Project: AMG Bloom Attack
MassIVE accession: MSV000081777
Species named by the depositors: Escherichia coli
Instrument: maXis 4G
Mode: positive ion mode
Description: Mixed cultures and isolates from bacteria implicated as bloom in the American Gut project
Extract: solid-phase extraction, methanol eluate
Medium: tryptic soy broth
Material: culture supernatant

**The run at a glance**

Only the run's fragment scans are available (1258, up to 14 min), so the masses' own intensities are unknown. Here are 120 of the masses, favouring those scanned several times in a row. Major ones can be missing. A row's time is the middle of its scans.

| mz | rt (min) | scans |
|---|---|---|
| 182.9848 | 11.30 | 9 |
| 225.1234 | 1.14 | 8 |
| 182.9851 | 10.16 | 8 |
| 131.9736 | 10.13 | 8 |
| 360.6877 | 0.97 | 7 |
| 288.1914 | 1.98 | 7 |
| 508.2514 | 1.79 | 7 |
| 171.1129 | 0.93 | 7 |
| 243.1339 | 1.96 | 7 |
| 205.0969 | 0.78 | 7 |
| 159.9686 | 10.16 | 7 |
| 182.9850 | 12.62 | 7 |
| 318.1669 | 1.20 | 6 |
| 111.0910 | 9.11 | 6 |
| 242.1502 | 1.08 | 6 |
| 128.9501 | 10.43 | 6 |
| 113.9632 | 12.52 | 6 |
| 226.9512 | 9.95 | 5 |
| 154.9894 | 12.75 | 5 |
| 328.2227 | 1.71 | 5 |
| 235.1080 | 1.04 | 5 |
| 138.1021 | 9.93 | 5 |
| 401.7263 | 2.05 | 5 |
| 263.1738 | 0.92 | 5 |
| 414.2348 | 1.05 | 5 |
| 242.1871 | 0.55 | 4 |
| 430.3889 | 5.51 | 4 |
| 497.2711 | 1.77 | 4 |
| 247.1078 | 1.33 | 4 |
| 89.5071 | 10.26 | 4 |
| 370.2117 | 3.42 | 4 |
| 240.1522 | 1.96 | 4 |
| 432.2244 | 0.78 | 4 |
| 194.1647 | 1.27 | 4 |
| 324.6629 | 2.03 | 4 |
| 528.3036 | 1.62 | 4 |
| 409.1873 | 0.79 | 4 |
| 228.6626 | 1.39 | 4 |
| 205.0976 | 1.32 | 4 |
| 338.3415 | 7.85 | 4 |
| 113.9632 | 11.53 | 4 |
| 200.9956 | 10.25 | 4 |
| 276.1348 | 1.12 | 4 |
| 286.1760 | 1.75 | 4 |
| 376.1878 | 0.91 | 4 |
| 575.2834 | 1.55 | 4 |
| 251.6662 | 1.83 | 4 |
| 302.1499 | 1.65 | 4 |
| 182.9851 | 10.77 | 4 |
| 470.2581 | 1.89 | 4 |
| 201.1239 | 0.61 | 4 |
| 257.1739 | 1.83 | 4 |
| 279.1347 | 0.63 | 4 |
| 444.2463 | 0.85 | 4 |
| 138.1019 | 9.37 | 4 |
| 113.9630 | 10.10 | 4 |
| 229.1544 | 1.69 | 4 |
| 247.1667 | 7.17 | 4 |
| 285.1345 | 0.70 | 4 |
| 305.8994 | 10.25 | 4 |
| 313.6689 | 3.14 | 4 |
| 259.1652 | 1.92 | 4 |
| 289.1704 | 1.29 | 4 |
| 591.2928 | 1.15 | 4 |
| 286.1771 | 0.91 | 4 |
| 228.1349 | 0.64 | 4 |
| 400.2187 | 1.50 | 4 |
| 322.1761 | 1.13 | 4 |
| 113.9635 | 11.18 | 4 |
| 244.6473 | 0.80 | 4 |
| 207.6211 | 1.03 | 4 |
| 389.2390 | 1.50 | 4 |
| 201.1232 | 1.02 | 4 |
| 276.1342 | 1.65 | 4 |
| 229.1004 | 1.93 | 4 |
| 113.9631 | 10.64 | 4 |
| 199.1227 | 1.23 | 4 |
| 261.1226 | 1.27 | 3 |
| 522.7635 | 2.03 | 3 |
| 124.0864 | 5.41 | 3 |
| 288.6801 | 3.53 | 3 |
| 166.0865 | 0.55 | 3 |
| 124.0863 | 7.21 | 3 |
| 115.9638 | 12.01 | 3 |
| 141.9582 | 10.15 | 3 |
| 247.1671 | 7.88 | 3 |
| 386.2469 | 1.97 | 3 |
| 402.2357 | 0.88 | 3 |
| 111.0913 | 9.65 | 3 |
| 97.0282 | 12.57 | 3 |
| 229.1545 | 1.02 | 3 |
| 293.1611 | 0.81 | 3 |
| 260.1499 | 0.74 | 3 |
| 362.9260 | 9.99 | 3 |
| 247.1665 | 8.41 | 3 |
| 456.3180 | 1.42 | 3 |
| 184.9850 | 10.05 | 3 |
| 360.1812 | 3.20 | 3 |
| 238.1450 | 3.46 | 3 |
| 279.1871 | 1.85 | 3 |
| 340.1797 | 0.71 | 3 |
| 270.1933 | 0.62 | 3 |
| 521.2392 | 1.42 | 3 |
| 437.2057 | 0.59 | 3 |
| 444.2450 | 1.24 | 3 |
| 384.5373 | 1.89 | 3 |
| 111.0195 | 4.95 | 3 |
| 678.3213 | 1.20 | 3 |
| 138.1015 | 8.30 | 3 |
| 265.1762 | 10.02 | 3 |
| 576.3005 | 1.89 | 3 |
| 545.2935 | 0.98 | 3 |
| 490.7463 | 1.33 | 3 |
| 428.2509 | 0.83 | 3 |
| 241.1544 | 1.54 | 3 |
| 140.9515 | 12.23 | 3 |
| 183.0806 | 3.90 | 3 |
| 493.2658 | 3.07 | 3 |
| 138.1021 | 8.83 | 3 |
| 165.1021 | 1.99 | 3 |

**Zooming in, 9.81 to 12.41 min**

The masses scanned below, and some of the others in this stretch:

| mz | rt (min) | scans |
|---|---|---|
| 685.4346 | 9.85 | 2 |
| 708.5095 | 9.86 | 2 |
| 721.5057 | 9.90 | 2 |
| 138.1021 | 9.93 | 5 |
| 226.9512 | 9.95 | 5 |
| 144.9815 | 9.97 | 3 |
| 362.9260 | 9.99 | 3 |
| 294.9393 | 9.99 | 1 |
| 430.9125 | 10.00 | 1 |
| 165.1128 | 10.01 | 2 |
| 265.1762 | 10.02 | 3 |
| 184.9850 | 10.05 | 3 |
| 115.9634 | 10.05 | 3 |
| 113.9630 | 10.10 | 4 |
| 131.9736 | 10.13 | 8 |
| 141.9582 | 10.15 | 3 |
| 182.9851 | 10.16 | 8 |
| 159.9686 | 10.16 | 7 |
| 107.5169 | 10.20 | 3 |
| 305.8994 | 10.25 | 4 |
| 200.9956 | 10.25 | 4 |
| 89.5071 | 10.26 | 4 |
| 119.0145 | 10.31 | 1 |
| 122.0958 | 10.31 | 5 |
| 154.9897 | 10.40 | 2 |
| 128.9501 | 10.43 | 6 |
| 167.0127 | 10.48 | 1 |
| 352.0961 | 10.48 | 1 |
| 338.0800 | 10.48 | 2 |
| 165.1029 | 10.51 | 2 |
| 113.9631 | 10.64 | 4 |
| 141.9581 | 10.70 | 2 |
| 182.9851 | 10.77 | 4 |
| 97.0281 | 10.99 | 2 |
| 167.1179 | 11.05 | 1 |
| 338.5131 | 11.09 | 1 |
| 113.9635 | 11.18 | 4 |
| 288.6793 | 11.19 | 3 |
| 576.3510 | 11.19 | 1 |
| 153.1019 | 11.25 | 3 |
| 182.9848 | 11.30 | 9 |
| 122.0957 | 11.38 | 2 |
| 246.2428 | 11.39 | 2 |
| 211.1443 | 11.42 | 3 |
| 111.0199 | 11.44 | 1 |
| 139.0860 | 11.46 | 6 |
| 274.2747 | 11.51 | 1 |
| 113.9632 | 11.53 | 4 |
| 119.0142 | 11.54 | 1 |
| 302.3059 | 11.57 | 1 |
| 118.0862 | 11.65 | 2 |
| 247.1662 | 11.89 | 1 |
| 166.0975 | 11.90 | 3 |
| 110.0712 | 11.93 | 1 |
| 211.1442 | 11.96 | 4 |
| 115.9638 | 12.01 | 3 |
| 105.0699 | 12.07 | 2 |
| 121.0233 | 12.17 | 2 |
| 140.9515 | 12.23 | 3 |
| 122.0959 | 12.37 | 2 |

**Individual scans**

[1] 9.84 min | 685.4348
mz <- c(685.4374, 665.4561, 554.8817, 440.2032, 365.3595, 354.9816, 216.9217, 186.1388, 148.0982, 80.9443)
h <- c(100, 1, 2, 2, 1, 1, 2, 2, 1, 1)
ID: Ion formula probably C42H63NaO4P+. Another ion of the same compound would help confirm this.

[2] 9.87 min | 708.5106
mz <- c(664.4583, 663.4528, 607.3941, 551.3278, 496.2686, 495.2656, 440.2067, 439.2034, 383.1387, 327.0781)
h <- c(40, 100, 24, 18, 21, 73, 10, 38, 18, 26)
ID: Losses from the precursor: C2H7N to 663.4528. Tentative formulas, best first: C37H75NO9P+, score 0.09.

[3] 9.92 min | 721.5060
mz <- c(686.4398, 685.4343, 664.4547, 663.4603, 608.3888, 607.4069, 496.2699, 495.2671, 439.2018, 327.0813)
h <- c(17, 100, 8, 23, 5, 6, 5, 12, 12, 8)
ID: Ion formula probably C44H70N2O4P+. Another ion of the same compound would help confirm this. Some main peaks are unassigned, so the spectrum may be mixed.

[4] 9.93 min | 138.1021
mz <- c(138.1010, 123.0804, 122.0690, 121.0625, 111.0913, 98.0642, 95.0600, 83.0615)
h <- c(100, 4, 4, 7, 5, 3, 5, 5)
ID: Losses from the precursor: HCN to 111.0913. Fragments: 111.0913 C6H11N2+, 95.0600 C5H7N2+, 83.0615 C4H7N2+. Likely formula C7H11N3 ([M+H]+, ion C7H12N3+). Confidence 0.94.

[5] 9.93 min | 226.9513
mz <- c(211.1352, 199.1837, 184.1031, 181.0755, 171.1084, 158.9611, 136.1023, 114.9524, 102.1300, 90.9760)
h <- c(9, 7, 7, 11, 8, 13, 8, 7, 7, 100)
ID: Reads as salt cluster ion. A better scan would help confirm this. Confidence 0.95.

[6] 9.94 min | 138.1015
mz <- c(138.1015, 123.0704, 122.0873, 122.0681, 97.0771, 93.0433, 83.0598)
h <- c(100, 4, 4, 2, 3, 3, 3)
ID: Losses from the precursor: C2H7N to 93.0433. Ion formula probably C7H12N3+.

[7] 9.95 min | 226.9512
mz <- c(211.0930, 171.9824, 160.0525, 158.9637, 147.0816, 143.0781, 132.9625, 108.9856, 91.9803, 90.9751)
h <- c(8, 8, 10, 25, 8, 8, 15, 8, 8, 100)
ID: Reads as salt cluster ion. A better scan would help confirm this. Confidence 0.95.

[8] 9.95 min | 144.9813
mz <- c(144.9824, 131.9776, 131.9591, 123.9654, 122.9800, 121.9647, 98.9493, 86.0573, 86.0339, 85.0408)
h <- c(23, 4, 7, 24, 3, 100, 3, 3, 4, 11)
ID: Reads as inorganic or metal-containing ion. A better scan would help confirm this. Confidence 0.78.

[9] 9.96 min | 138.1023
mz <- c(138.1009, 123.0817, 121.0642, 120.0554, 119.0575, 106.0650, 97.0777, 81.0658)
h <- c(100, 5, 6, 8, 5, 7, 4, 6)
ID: Ion formula probably C7H12N3+.

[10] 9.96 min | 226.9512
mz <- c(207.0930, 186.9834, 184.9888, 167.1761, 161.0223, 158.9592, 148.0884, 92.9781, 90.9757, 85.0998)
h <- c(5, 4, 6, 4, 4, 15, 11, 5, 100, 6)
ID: Reads as salt cluster ion. A better scan would help confirm this. Confidence 0.95.

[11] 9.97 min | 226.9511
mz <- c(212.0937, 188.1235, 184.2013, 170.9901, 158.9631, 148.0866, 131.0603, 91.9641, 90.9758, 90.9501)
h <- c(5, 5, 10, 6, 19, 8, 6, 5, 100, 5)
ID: Reads as salt cluster ion. Confidence 0.97.

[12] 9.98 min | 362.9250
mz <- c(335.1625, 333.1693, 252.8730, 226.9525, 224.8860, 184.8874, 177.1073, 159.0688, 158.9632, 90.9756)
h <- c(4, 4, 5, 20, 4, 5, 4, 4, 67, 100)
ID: Reads as salt cluster ion. Confidence 0.94.

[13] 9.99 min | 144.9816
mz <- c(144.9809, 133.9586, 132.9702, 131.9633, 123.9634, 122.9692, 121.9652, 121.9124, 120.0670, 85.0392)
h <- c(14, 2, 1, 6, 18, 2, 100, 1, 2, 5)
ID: Reads as inorganic or metal-containing ion. Confidence 0.80.

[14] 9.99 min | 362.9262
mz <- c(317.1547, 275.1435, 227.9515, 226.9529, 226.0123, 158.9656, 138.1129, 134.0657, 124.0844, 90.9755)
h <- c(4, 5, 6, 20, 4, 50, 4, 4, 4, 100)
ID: Reads as salt cluster ion. Confidence 0.80.

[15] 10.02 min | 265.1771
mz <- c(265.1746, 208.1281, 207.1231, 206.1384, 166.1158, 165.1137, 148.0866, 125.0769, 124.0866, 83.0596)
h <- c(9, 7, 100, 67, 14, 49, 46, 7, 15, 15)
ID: Ion formula probably C12H21N6O+. Another ion of the same compound would help confirm this. Confidence 0.61.

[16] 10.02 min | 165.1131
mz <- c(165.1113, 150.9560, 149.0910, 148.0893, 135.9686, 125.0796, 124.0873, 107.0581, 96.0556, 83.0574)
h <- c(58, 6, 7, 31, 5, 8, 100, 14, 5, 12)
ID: Ion formula C8H13N4+; adduct and structure open. A better scan would help confirm this. Confidence 0.98.

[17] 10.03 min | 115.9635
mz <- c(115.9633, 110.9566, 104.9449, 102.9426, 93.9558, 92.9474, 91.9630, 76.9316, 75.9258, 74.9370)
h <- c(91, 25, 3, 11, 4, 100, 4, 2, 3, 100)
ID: Reads as inorganic or metal-containing ion. Confidence 0.80.

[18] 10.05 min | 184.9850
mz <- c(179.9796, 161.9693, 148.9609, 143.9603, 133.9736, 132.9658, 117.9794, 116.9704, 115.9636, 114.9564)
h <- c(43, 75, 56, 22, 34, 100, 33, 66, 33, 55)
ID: Reads as inorganic or metal-containing ion. Confidence 0.80.

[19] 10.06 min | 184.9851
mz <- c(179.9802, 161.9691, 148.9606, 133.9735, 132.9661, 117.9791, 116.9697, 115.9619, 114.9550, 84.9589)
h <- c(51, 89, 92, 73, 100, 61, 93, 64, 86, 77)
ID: Reads as inorganic or metal-containing ion. Confidence 0.80.

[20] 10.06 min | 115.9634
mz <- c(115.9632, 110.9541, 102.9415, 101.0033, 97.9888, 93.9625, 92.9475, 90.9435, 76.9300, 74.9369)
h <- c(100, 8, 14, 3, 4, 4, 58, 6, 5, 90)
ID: Reads as inorganic or metal-containing ion. Confidence 0.80.

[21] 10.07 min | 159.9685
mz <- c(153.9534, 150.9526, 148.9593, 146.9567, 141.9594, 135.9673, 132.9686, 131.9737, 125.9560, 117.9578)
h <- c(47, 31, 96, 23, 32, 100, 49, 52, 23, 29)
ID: Reads as inorganic or metal-containing ion. A better scan would help confirm this. Confidence 0.78.

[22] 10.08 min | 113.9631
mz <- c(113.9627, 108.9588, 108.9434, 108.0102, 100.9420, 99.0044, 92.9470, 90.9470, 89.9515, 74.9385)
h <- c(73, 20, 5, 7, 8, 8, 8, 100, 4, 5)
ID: Reads as inorganic or metal-containing ion. Confidence 0.80.

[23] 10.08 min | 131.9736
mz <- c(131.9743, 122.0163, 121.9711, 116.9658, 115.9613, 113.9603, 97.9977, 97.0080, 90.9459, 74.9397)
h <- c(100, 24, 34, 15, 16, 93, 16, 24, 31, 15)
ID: Likely iron adduct ion: FeC2H6NO2+. A better scan would help confirm this. Confidence 0.95.

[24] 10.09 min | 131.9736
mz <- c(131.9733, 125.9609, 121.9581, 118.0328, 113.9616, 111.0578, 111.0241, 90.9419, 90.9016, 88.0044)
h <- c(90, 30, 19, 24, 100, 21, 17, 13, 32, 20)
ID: Reads as inorganic or metal-containing ion. A better scan would help confirm this. Confidence 0.78.

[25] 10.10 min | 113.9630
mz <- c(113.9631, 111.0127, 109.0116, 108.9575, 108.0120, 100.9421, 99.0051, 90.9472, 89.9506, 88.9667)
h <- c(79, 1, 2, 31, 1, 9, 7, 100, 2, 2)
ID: Likely iron adduct ion: FeC2H4NO+. A better scan would help confirm this. Confidence 0.93.

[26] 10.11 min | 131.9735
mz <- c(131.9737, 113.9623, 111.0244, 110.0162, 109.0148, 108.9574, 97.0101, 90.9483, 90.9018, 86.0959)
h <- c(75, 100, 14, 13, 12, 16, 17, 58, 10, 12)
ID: Reads as inorganic or metal-containing ion. Confidence 0.80.

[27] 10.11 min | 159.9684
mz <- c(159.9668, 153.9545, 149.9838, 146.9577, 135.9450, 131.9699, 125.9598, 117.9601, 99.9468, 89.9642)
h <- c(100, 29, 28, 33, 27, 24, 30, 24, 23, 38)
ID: Reads as inorganic or metal-containing ion. A better scan would help confirm this. Confidence 0.78.

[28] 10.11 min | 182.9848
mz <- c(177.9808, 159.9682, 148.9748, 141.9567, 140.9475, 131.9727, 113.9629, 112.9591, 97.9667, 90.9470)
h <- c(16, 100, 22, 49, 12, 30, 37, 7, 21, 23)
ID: Reads as inorganic or metal-containing ion. Confidence 0.80.

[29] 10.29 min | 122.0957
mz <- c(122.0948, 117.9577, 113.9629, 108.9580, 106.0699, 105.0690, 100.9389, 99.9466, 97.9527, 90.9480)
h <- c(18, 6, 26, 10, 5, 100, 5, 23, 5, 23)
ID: Ion formula C8H12N+; adduct and structure open. Confidence 0.98. Class: Benzene and substituted derivatives.

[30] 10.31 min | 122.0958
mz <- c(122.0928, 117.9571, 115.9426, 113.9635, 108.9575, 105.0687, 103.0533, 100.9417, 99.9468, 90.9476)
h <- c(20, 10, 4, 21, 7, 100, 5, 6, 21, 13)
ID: Ion formula C8H12N+; adduct and structure open. Confidence 0.98. Class: Benzene and substituted derivatives.

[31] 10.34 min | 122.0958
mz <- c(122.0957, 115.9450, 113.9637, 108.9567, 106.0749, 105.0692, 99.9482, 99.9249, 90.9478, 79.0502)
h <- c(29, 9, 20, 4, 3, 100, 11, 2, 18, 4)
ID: Ion formula C8H12N+; adduct and structure open. Confidence 0.98. Class: Benzene and substituted derivatives.

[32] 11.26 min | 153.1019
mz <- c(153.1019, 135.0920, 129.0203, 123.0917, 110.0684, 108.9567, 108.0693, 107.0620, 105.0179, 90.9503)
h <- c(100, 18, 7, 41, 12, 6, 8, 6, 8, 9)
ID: Losses from the precursor: H2O to 135.0920, CH2O to 123.0917. Likely formula C8H12N2O ([M+H]+, ion C8H13N2O+). Confidence 0.81.
Structure candidates for C8H12N2O [M+H]+, most likely first: 0.04 CCc1cnc(CCO)cn1 (in silico); 0.03 Cc1cnc(CCO)c(C)n1 (in silico); 0.03 CCc1cncc(CCO)n1 (in silico); 0.90 something else

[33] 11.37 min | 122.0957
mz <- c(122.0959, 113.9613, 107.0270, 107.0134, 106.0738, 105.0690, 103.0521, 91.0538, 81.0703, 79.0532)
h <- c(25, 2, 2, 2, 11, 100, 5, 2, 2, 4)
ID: Ion formula C8H12N+; adduct and structure open. Confidence 1.00. Class: Benzene and substituted derivatives.

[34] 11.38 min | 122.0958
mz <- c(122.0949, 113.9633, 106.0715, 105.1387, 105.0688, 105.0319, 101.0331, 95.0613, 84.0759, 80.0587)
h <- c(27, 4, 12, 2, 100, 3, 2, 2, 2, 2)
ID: Losses from the precursor: NH3 to 105.0688. Ion formula C8H12N+; adduct and structure open. Confidence 0.98. Class: Benzene and substituted derivatives. A better scan would help confirm this.

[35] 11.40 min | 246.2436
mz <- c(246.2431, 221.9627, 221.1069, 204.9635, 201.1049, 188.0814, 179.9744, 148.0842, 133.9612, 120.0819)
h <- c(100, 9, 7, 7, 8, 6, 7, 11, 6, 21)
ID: Ion formula probably C14H32NO2+. A better scan would help confirm this.

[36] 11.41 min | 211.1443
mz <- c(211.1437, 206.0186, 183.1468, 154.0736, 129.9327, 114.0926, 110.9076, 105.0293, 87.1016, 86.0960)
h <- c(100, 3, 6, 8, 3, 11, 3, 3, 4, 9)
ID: [M+H]+ of C11H18N2O2; a weak lead is Cyclo(proline-leucine), CC(C)CC1NC(=O)C2CCCN2C1=O or something close to it.

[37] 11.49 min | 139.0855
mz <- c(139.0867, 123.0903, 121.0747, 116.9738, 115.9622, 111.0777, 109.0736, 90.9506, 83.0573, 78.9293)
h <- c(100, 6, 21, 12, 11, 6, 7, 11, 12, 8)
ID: Losses from the precursor: H2O to 121.0747, CH2O to 109.0736. Ion formula probably C7H11N2O+. A better scan would help confirm this.

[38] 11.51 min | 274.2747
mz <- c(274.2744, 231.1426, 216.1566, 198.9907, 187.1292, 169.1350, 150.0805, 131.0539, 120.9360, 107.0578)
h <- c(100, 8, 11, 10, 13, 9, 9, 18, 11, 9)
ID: Ion formula C16H36NO2+; adduct and structure open. A better scan would help confirm this.

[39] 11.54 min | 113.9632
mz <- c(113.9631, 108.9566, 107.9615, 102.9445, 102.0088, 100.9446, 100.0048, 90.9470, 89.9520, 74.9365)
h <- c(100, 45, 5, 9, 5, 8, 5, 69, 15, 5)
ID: Reads as inorganic or metal-containing ion. Confidence 0.80.

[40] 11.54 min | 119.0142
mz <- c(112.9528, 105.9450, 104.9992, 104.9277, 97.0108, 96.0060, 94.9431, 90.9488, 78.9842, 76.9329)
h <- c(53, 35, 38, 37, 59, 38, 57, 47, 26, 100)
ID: Reads as inorganic or metal-containing ion. A better scan would help confirm this. Confidence 0.74.

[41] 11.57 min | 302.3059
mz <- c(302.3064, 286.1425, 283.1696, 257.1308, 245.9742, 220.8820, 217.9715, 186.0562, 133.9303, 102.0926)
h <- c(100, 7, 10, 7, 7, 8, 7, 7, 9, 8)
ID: Ion formula probably C18H40NO2+. A better scan would help confirm this.

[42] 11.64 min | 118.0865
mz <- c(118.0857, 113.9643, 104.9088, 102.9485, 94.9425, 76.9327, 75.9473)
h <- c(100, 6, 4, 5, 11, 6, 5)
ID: Ion formula probably C5H12NO2+.

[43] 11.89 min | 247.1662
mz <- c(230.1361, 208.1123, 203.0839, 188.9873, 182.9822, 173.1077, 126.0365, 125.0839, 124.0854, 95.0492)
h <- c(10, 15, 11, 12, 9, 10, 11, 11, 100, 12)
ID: Ion formula C12H19N6+; adduct and structure open. A better scan would help confirm this. Confidence 0.97.

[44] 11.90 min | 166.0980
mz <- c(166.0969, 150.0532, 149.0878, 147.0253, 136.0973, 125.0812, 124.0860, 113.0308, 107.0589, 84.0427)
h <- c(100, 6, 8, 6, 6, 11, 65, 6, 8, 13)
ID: Losses from the precursor: C2H2O to 124.0860. Likely formula C8H11N3O ([M+H]+, ion C8H12N3O+). A better scan would help confirm this. Confidence 0.84.
Structure candidates for C8H11N3O [M+H]+, most likely first: 0.08 N-(2,5-dimethylpyrimidin-4-yl)acetamide, CC(=O)Nc1nc(C)ncc1C (in silico); 0.04 CC(=O)Nc1cnc(C)nc1C (in silico); 0.03 CC(=O)Nc1nc(C)cnc1C (in silico); 0.85 something else

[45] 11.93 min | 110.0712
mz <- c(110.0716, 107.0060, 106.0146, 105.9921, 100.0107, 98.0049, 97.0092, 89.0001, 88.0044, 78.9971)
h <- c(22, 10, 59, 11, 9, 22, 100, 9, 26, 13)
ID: Likely formula C5H7N3 ([M+H]+, ion C5H8N3+). Some main peaks are unassigned, so the spectrum may be mixed.

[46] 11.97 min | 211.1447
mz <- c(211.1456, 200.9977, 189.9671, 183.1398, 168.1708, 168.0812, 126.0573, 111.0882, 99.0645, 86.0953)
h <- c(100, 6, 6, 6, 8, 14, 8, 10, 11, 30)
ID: Ion formula C11H19N2O2+; adduct and structure open. A better scan would help confirm this.

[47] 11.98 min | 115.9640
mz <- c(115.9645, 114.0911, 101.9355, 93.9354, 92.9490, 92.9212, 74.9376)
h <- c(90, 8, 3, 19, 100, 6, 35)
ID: Reads as inorganic or metal-containing ion. A better scan would help confirm this. Confidence 0.78.

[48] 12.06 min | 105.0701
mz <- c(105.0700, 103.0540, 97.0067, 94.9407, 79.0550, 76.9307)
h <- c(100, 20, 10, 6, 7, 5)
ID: Ion formula C8H9+; adduct and structure open. A better scan would help confirm this.

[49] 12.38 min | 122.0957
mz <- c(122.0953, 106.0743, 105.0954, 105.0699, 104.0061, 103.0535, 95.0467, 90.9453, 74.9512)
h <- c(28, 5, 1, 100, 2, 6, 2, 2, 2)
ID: Ion formula C8H12N+; adduct and structure open. Confidence 0.92.

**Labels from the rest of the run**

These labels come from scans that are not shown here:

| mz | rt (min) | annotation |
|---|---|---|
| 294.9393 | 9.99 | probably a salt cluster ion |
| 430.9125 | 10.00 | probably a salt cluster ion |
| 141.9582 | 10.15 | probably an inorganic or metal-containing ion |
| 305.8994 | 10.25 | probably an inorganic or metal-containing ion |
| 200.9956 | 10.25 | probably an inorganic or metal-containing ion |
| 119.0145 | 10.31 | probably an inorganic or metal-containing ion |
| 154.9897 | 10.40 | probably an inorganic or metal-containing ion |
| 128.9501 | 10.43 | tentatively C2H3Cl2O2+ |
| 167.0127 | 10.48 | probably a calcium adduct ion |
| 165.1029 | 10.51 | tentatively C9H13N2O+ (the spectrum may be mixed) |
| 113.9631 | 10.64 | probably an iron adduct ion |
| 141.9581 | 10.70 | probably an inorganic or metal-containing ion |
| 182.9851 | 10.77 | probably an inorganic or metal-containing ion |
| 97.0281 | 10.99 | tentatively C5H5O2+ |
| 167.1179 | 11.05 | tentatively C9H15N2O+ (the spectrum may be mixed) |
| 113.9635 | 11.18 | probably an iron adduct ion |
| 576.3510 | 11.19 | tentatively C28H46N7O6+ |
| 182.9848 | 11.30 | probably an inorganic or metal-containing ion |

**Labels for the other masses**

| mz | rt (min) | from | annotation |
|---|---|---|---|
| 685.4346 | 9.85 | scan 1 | tentatively C42H63NaO4P+ |
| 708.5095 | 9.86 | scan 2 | not assigned |
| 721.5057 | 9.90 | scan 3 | tentatively C44H70N2O4P+ (the spectrum may be mixed) |
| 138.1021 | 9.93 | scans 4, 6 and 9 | probably C7H11N3 [M+H]+ |
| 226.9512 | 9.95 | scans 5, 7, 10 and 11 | probably a salt cluster ion |
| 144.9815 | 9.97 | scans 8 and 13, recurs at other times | probably an inorganic or metal-containing ion (perhaps background, or a peak's tail) |
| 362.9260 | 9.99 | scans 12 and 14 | probably a salt cluster ion |
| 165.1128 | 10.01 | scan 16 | probably C8H13N4+ |
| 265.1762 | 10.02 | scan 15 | tentatively C12H21N6O+ |
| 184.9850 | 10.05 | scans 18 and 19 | probably an inorganic or metal-containing ion |
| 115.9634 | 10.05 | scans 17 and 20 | probably an inorganic or metal-containing ion |
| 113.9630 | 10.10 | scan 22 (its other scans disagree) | probably an inorganic or metal-containing ion |
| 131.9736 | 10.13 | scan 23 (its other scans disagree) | probably an iron adduct ion |
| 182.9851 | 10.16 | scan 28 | probably an inorganic or metal-containing ion |
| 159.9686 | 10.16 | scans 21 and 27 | probably an inorganic or metal-containing ion |
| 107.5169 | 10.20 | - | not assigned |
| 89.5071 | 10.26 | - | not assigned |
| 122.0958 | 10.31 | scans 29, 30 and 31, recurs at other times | C8H12N+ (perhaps background, or a peak's tail) |
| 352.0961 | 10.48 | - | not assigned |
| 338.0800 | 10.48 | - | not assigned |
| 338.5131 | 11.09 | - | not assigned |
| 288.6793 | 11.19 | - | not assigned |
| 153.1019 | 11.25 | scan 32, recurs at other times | probably C8H12N2O [M+H]+ (perhaps background, or a peak's tail) |
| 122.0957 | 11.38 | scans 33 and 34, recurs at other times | C8H12N+ (perhaps background, or a peak's tail) |
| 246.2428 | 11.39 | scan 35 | tentatively C14H32NO2+ |
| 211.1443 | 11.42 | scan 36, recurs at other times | tentatively Cyclo(proline-leucine) or an isomer, C11H18N2O2 [M+H]+ (perhaps background, or a peak's tail) |
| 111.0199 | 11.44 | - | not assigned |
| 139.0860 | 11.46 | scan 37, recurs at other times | tentatively C7H11N2O+ (perhaps background, or a peak's tail) |
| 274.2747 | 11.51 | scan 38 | probably C16H36NO2+ |
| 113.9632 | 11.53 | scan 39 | probably an inorganic or metal-containing ion |
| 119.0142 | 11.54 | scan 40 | probably an inorganic or metal-containing ion |
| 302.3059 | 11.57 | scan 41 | tentatively C18H40NO2+ |
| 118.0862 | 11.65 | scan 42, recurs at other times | tentatively C5H12NO2+ (perhaps background, or a peak's tail) |
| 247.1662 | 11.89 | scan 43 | probably C12H19N6+ |
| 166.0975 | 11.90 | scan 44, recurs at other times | probably C8H11N3O [M+H]+ (perhaps background, or a peak's tail) |
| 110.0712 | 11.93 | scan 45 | probably C5H7N3 [M+H]+ (the spectrum may be mixed) |
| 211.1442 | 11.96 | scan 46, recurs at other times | probably C11H19N2O2+ (perhaps background, or a peak's tail) |
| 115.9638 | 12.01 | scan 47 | probably an inorganic or metal-containing ion |
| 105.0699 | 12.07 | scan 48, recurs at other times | probably C8H9+ (perhaps background, or a peak's tail) |
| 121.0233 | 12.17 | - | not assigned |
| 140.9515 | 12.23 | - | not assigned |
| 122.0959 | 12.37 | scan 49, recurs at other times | C8H12N+ (perhaps background, or a peak's tail) |